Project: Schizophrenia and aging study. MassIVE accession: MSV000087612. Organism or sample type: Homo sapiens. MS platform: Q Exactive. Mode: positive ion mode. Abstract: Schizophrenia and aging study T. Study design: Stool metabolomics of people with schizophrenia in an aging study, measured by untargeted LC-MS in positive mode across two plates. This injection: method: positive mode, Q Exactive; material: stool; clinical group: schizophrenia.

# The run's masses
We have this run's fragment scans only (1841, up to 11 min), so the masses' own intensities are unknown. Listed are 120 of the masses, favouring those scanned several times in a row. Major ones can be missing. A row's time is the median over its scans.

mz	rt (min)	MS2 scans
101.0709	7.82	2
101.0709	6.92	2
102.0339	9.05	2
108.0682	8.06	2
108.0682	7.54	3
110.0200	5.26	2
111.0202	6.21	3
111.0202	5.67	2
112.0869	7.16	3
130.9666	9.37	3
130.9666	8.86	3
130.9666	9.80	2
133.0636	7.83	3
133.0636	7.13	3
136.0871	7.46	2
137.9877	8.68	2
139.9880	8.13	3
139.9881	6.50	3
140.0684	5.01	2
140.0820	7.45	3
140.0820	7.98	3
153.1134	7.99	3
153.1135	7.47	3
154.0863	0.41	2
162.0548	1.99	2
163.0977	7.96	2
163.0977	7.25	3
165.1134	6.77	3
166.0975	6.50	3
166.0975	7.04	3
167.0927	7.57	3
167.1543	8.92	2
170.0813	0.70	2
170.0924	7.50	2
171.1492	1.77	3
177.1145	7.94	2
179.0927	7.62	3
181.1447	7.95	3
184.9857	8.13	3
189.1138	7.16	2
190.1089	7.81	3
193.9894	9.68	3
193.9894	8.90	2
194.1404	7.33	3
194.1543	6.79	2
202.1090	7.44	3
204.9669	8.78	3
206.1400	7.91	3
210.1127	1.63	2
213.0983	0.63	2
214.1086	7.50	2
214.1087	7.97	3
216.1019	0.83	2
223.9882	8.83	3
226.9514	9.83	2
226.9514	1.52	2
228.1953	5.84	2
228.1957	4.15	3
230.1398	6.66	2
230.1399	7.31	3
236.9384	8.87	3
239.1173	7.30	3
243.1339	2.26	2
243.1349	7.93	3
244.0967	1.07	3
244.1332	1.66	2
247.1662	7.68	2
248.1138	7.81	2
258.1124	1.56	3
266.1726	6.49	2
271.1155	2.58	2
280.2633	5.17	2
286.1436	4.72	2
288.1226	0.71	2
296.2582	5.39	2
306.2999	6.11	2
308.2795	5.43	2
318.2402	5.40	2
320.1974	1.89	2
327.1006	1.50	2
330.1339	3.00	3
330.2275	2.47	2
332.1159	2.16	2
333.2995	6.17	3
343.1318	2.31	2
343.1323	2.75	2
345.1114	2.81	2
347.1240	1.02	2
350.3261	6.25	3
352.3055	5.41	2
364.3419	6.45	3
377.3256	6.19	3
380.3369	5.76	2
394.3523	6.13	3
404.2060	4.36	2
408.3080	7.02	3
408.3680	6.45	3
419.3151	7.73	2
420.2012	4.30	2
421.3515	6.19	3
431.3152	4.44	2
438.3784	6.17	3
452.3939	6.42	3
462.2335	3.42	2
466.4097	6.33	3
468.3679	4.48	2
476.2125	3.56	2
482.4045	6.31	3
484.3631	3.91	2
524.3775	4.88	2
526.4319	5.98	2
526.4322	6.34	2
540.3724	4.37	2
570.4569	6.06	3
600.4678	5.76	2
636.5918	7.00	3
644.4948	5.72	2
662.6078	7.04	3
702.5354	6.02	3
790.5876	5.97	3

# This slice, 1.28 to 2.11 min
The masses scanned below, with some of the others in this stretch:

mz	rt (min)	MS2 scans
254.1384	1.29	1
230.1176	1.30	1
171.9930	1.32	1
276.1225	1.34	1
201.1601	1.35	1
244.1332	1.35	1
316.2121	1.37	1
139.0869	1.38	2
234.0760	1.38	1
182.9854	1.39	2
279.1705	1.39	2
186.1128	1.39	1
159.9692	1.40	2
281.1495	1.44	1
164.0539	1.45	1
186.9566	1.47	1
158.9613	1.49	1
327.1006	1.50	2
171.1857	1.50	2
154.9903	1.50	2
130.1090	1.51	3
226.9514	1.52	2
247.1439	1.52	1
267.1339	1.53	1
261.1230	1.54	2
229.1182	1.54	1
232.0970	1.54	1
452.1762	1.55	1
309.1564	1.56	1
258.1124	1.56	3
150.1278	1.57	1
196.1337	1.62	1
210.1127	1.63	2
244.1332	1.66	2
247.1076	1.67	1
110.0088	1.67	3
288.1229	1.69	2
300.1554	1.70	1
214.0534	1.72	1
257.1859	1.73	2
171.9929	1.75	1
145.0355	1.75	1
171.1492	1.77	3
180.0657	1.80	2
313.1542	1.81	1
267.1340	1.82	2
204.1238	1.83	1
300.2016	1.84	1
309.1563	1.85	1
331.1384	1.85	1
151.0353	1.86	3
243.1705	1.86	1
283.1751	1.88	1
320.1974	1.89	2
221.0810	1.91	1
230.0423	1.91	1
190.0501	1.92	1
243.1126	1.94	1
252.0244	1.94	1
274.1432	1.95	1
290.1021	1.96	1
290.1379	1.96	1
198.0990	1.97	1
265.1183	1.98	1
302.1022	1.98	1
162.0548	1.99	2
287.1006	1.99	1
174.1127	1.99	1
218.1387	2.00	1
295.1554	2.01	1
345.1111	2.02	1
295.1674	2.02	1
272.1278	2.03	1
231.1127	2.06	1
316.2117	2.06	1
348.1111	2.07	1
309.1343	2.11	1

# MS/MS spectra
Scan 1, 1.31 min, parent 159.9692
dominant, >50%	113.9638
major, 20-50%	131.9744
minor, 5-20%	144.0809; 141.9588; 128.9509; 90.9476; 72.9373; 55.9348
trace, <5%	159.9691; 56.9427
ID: Reads as inorganic or metal-containing ion.

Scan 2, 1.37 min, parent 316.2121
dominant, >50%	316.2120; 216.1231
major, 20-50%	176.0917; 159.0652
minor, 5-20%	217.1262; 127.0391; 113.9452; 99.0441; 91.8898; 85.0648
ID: [M+H]+ of C16H29NO5; best candidate, uncertain: COC(=O)CCC(=O)OCCN1C(C)(C)CC(O)CC1(C)C.
Possible structures for C16H29NO5 [M+H]+ (probability):
  COC(=O)CCC(=O)OCCN1C(C)(C)CC(O)CC1(C)C (0.56)
  C=C(CC(=O)OC)OOCCN1C(C)(C)CC(O)CC1(C)C (0.07)
  other (0.37)
Fragment ions:
  85.0648: C5H9O+
  99.0441: C5H7O2+
  127.0391: C6H7O3+
  159.0652: C7H11O4+
  176.0917: C7H14NO4+
  216.1231: C10H18NO4+
  316.2120: precursor

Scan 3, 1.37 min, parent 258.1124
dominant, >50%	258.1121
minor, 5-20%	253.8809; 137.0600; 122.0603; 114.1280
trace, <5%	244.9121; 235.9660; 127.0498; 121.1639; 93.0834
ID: Ion formula probably C15H16NO3+.

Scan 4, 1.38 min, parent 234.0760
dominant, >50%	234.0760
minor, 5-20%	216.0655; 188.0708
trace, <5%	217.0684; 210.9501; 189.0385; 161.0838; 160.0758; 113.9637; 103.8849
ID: Likely formula C12H11NO4 ([M+H]+, ion C12H12NO4+).
Fragment ions:
  160.0758: C10H10NO+ loss of C2H2O3
  161.0838: C10H11NO+•
  188.0708: C11H10NO2+ loss of CH2O2
  216.0655: C12H10NO3+ loss of H2O
  234.0760: precursor

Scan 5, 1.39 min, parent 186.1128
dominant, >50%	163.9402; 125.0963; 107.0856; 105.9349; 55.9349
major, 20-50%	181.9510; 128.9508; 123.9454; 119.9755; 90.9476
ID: Ion formula probably C9H16NO3+. This spectrum alone may not be enough to confirm it. Some main peaks are unassigned, so the spectrum may be mixed.

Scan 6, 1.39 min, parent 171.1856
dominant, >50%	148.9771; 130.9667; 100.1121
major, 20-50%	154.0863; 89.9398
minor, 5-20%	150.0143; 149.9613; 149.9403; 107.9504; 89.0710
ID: Ion formula probably C10H23N2+. This scan alone may not settle the call. Some main peaks are unassigned, so the spectrum may be mixed.

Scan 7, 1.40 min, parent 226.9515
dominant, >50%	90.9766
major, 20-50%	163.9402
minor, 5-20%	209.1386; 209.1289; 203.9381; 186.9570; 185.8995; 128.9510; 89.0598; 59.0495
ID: Reads as salt cluster ion. This scan alone may not settle the call.

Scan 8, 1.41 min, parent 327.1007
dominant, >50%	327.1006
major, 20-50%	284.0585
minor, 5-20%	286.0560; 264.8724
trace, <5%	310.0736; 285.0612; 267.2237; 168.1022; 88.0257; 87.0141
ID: Neutral losses: NH3 to 310.0736. Ranked ion formulas (unconfirmed): C14H19N2O5S+, score 0.77. Under C14H19N2O5S+: assigned product ions: 310.0736 C14H16NO5S+, 284.0585 C12H14NO5S+, 168.1022 C9H14NO2+.

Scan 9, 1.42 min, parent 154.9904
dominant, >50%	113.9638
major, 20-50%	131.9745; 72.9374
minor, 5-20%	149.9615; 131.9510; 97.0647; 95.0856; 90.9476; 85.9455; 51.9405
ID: Reads as inorganic or metal-containing ion.

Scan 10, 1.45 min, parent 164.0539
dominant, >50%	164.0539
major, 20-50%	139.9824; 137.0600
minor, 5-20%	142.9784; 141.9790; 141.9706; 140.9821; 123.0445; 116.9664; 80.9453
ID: Unknown.

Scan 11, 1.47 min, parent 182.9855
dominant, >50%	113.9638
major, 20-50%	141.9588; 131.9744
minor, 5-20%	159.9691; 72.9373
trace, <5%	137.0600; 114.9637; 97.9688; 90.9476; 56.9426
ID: Reads as inorganic or metal-containing ion.

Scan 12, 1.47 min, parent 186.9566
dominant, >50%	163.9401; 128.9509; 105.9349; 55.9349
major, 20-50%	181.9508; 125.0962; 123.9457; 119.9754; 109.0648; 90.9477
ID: Reads as inorganic or metal-containing ion.

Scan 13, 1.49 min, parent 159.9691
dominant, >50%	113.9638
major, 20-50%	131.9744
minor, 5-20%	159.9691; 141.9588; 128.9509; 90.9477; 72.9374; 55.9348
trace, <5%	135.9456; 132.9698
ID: Reads as inorganic or metal-containing ion.

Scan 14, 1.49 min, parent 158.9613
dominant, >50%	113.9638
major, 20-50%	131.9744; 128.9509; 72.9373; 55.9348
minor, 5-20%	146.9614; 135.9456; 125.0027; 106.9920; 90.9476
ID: Reads as inorganic or metal-containing ion.

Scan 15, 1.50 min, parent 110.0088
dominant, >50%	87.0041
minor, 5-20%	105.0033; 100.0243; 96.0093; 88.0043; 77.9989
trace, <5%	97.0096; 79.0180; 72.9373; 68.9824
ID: Reads as magnesium adduct ion (MgC3H4NO2+).

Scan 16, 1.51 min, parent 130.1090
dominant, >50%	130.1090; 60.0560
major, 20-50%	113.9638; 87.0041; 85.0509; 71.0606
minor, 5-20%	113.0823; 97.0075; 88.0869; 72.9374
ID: Likely formula C4H11N5 ([M+H]+, ion C4H12N5+).
Fragment ions:
  71.0606: C3H7N2+ loss of CH5N3
  88.0869: C3H10N3+ loss of CH2N2
  113.0823: C4H9N4+ loss of NH3
  130.1090: precursor

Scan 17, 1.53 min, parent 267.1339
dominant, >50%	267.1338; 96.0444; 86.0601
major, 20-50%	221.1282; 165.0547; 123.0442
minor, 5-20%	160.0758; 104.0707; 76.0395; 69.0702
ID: Likely formula C13H18N2O4 ([M+H]+, ion C13H19N2O4+). Likely class: Carboxylic acids and derivatives.
Possible structures for C13H18N2O4 [M+H]+ (probability):
  2-(4-aminobutanoylamino)-3-(4-hydroxyphenyl)propanoic acid, NCCCC(=O)NC(Cc1ccc(O)cc1)C(=O)O (0.48)
  CC(CC(N)=O)NC(Cc1ccc(O)cc1)C(=O)O (0.09)
  CNCCC(=O)NC(Cc1ccc(O)cc1)C(=O)O (0.03)
  other (0.40)
Fragment ions:
  69.0702: C5H9+
  76.0395: C2H6NO2+
  86.0601: C4H8NO+
  96.0444: C5H6NO+
  104.0707: C4H10NO2+
  123.0442: C7H7O2+
  160.0758: C10H10NO+
  165.0547: C9H9O3+
  221.1282: C12H17N2O2+ loss of CH2O2
  267.1338: precursor

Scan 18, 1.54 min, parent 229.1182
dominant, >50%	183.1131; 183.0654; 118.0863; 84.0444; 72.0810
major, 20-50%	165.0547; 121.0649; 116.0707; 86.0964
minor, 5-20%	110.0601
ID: Likely formula C10H16N2O4 ([M+H]+, ion C10H17N2O4+). Likely class: Carboxylic acids and derivatives. This scan alone may not settle the call.
Possible structures for C10H16N2O4 [M+H]+ (probability):
  CC(C)CC1NC(=O)C(CC(=O)O)NC1=O (0.15)
  2-(5-butan-2-yl-3,6-dioxopiperazin-2-yl)acetic acid, CCC(C)C1NC(=O)C(CC(=O)O)NC1=O (in silico) (0.04)
  other (0.81)
Fragment ions:
  72.0810: C4H10N+
  84.0444: C4H6NO+
  86.0964: C5H12N+
  110.0601: C6H8NO+
  116.0707: C5H10NO2+
  118.0863: C5H12NO2+
  121.0649: C8H9O+
  165.0547: C9H9O3+
  183.0654: C9H11O4+ loss of CH6N2
  183.1131: C9H15N2O2+ loss of CH2O2

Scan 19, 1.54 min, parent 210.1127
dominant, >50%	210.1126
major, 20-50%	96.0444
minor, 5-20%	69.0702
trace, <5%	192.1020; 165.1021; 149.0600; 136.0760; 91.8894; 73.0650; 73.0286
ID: Ion formula probably C11H16NO3+.
Possible structures for C11H15NO3 [M+H]+ (probability):
  6-(4-oxo-1-pyridinyl)hexanoic acid, O=C(O)CCCCCn1ccc(=O)cc1 (0.11)
  6-pyridin-3-yloxyhexanoic acid, O=C(O)CCCCCOc1cccnc1 (0.05)
  other (0.84)
Fragment ions:
  69.0702: C5H9+
  73.0286: C3H5O2+
  73.0650: C4H9O+
  96.0444: C5H6NO+
  136.0760: C8H10NO+ loss of C3H6O2
  149.0600: C9H9O2+ loss of C2H7NO
  192.1020: C11H14NO2+ loss of H2O
  210.1126: precursor

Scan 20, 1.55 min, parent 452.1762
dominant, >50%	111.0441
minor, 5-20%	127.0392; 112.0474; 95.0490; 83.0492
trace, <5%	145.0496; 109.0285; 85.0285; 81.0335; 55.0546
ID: Likely formula C18H26O12 ([M+NH4]+, ion C18H30NO12+).
Fragment ions:
  81.0335: C5H5O+
  83.0492: C5H7O+
  95.0490: C6H7O+
  109.0285: C6H5O2+
  111.0441: C6H7O2+
  127.0392: C6H7O3+

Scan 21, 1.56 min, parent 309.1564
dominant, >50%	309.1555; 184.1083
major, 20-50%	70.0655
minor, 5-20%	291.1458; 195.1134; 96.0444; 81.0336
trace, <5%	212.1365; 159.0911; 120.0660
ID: Ion formula probably C14H21N4O4+.
Possible structures for C14H20N4O4 [M+H]+ (probability):
  O=C1NCC(=O)N2CCCC2C(=O)NCC(=O)N2CCCC12 (0.34)
  O=C1CNC(=O)C2CCCN2C(=O)C2CCCN2C(=O)CN1 (in silico) (0.06)
  other (0.60)
Fragment ions:
  70.0655: C4H8N+
  81.0336: C5H5O+
  96.0444: C5H6NO+
  120.0660: C4H10NO3+
  159.0911: C10H11N2+
  184.1083: C8H14N3O2+
  195.1134: C10H15N2O2+
  291.1458: C14H19N4O3+ loss of H2O
  309.1555: precursor

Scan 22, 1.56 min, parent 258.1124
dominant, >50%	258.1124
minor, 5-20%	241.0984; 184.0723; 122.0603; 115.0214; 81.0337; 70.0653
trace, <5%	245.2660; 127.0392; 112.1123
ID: Low-mass fragments fit 127.0392 C6H7O3+, 122.0603 C7H8NO+, 81.0337 C5H5O+, 70.0653 C4H8N+. Commonly read as 70.0653 (proline immonium), though other structures fit.

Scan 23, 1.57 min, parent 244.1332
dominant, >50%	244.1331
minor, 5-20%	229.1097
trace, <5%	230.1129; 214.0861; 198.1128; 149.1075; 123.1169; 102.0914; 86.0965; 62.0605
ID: Likely formula C15H17NO2 ([M+H]+, ion C15H18NO2+).
Possible structures for C15H17NO2 [M+H]+ (probability):
  4-methoxy-N-(4-methoxyphenyl)-N-methylaniline, COc1ccc(N(C)c2ccc(OC)cc2)cc1 (0.12)
  5,8-dimethoxy-1,2,3,4-tetrahydroacridine, COc1ccc(OC)c2nc3c(cc12)CCCC3 (0.10)
  other (0.78)
Fragment ions:
  86.0965: C5H12N+
  102.0914: C5H12NO+
  123.1169: C9H15+
  214.0861: C13H12NO2+ loss of C2H6
  229.1097: C14H15NO2+•
  244.1331: precursor

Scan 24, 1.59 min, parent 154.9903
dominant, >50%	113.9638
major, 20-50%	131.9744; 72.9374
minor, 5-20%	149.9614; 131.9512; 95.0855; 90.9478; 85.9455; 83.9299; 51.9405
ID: Reads as inorganic or metal-containing ion.

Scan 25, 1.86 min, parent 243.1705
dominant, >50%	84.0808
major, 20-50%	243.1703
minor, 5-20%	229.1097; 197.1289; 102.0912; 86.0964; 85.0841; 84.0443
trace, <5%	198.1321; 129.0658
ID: Likely formula C12H22N2O3 ([M+H]+, ion C12H23N2O3+). Likely class: Carboxylic acids and derivatives.
Fragment ions:
  84.0443: C4H6NO+
  84.0808: C5H10N+
  86.0964: C5H12N+
  102.0912: C5H12NO+
  129.0658: C5H9N2O2+
  197.1289: C10H17N2O2+ loss of C2H6O
  243.1703: precursor

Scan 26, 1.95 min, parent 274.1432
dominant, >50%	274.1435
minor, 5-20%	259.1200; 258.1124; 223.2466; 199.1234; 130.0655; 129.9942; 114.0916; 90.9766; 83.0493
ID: Ion formula probably C16H20NO3+.
Fragment ions:
  83.0493: C5H7O+
  114.0916: C6H12NO+
  130.0655: C9H8N+
  258.1124: C15H16NO3+ loss of CH4
  259.1200: C15H17NO3+•
  274.1435: precursor

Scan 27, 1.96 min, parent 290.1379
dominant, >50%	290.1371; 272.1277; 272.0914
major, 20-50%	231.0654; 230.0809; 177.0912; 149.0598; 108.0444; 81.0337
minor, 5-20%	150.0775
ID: Ion formula probably C16H20NO4+. This scan alone may not settle the call.
Fragment ions:
  81.0337: C5H5O+
  108.0444: C6H6NO+
  149.0598: C9H9O2+
  177.0912: C11H13O2+
  230.0809: C13H12NO3+ loss of C3H8O
  231.0654: C13H11O4+ loss of C3H9N
  272.1277: C16H18NO3+ loss of H2O
  290.1371: precursor

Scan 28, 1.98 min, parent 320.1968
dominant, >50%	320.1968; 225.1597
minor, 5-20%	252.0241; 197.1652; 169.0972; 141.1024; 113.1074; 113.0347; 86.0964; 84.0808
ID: Composition C17H26N3O3+; not identified further.
Fragment ions:
  84.0808: C5H10N+
  86.0964: C5H12N+
  113.0347: C4H5N2O2+
  113.1074: C6H13N2+
  141.1024: C7H13N2O+
  169.0972: C8H13N2O2+
  197.1652: C11H21N2O+
  225.1597: C12H21N2O2+ loss of C5H5NO
  320.1968: precursor

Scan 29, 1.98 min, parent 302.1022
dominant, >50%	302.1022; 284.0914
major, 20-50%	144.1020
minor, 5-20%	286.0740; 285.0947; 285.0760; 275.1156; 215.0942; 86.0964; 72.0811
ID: Ion formula probably C16H16NO5+.
Fragment ions:
  72.0811: C4H10N+
  215.0942: C13H13NO2+•
  284.0914: C16H14NO4+ loss of H2O
  285.0760: C16H13O5+ loss of NH3
  302.1022: precursor

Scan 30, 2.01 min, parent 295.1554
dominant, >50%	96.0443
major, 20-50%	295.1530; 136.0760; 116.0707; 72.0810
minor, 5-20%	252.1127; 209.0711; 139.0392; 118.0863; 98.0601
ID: Low-mass fragments fit 139.0392 C7H7O3+, 136.0760 C8H10NO+, 98.0601 C5H8NO+, 96.0443 C5H6NO+, 72.0810 C4H10N+. Commonly read as 136.0760 (tyrosine immonium), though other structures fit.

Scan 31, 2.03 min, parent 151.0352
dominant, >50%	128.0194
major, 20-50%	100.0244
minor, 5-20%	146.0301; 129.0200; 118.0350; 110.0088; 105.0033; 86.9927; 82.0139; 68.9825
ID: Reads as magnesium adduct ion (MgC5H7N2O2+).

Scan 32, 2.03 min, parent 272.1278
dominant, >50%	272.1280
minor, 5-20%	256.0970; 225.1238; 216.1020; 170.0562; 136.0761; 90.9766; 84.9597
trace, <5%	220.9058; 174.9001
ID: Ion formula probably C16H18NO3+.

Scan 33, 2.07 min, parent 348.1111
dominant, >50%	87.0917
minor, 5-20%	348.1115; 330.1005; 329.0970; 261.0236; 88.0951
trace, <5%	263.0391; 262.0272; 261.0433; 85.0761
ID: Low-mass fragments fit 87.0917 C4H11N2+. Ranked ion formulas (unconfirmed): C17H19ClN3O3+, score 0.23.

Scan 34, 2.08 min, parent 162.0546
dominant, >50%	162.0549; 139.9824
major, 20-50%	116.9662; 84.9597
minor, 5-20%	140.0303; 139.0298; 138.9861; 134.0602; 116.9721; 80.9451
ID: Ion formula probably C9H8NO2+. Some main peaks are unassigned, so the spectrum may be mixed.

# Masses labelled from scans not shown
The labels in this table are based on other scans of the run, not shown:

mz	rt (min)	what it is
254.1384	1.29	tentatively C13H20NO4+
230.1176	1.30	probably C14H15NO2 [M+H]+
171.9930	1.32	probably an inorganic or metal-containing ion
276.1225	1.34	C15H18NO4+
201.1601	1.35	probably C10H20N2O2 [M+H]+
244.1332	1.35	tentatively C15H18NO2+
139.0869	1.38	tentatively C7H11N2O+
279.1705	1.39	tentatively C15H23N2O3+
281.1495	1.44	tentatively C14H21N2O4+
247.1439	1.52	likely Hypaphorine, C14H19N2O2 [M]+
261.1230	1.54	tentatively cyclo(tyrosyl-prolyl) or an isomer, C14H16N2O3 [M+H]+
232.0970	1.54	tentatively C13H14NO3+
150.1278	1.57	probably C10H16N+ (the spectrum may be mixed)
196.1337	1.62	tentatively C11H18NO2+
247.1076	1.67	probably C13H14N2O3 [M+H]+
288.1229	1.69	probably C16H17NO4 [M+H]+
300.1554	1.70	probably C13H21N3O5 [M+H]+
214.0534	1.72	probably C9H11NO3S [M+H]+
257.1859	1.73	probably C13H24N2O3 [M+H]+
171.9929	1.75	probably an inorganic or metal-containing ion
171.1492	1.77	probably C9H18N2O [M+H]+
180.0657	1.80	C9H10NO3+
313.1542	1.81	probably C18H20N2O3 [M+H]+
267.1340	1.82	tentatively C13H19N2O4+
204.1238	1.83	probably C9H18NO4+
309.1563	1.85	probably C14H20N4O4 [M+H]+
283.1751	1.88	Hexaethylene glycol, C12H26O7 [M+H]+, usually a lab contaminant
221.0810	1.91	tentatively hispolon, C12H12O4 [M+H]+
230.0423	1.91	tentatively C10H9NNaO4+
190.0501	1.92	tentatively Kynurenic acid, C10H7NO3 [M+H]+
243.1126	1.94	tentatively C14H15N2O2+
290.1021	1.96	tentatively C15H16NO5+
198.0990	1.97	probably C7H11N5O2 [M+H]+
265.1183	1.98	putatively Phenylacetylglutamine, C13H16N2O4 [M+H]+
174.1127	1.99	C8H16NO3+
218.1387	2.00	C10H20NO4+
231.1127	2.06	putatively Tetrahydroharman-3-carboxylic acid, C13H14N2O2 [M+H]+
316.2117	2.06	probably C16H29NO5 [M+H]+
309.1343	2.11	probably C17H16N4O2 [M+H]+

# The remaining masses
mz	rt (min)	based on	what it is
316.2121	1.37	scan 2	tentatively COC(=O)CCC(=O)OCCN1C(C)(C)CC(O)CC1(C)C, C16H29NO5 [M+H]+, usually a lab contaminant
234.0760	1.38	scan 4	probably C12H11NO4 [M+H]+
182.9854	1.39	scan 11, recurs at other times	probably an inorganic or metal-containing ion (perhaps background, or a peak's tail)
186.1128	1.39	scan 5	tentatively C9H16NO3+ (the spectrum may be mixed)
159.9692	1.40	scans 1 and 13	probably an inorganic or metal-containing ion
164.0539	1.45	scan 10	unknown
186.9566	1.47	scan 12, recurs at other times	probably an inorganic or metal-containing ion (perhaps background, or a peak's tail)
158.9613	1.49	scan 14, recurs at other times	probably an inorganic or metal-containing ion (perhaps background, or a peak's tail)
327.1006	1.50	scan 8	unknown
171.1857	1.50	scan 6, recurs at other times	tentatively C10H23N2+ (the spectrum may be mixed) (perhaps background, or a peak's tail)
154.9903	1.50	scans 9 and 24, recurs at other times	probably an inorganic or metal-containing ion (perhaps background, or a peak's tail)
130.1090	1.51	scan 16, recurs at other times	probably C4H11N5 [M+H]+ (perhaps background, or a peak's tail)
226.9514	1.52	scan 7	probably a salt cluster ion
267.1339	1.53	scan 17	probably C13H18N2O4 [M+H]+
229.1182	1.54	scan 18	probably C10H16N2O4 [M+H]+
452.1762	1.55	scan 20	probably C18H26O12 [M+NH4]+
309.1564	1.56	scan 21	tentatively C14H21N4O4+
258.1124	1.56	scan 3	tentatively C15H16NO3+
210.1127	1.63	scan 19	tentatively C11H16NO3+
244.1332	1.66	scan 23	probably C15H17NO2 [M+H]+
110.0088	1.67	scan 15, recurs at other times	probably a magnesium adduct ion (perhaps background, or a peak's tail)
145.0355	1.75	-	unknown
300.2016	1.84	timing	probably [M+NH4]+ of the molecule that gives 283.1751 (Hexaethylene glycol), usually a lab contaminant
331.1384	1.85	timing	probably [M+Na]+ of the molecule that gives 309.1563 (C14H20N4O4)
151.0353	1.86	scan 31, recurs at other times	probably a magnesium adduct ion (perhaps background, or a peak's tail)
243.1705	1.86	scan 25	probably C12H22N2O3 [M+H]+
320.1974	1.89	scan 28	C17H26N3O3+
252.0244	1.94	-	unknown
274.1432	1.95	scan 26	tentatively C16H20NO3+
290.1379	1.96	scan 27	tentatively C16H20NO4+
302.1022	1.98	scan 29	tentatively C16H16NO5+
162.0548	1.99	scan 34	tentatively C9H8NO2+ (the spectrum may be mixed)
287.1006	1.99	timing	probably [M+Na]+ of the molecule that gives 265.1183 (putatively Phenylacetylglutamine)
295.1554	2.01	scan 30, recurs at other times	unknown (perhaps background, or a peak's tail)
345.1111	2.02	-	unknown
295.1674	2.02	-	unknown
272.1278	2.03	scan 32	tentatively C16H18NO3+
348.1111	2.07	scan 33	unknown

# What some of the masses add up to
- At 1.85 min, 2 masses probably come from one molecule, C14H20N4O4: 309.1563 [M+H]+ and 331.1384 [M+Na]+.
- At 1.88 min, 2 masses probably come from one molecule, Hexaethylene glycol (C12H26O7), usually a lab contaminant: 283.1751 [M+H]+ and 300.2016 [M+NH4]+.
- At 1.98 min, 2 masses probably come from one molecule, putatively Phenylacetylglutamine (C13H16N2O4): 265.1183 [M+H]+ and 287.1006 [M+Na]+.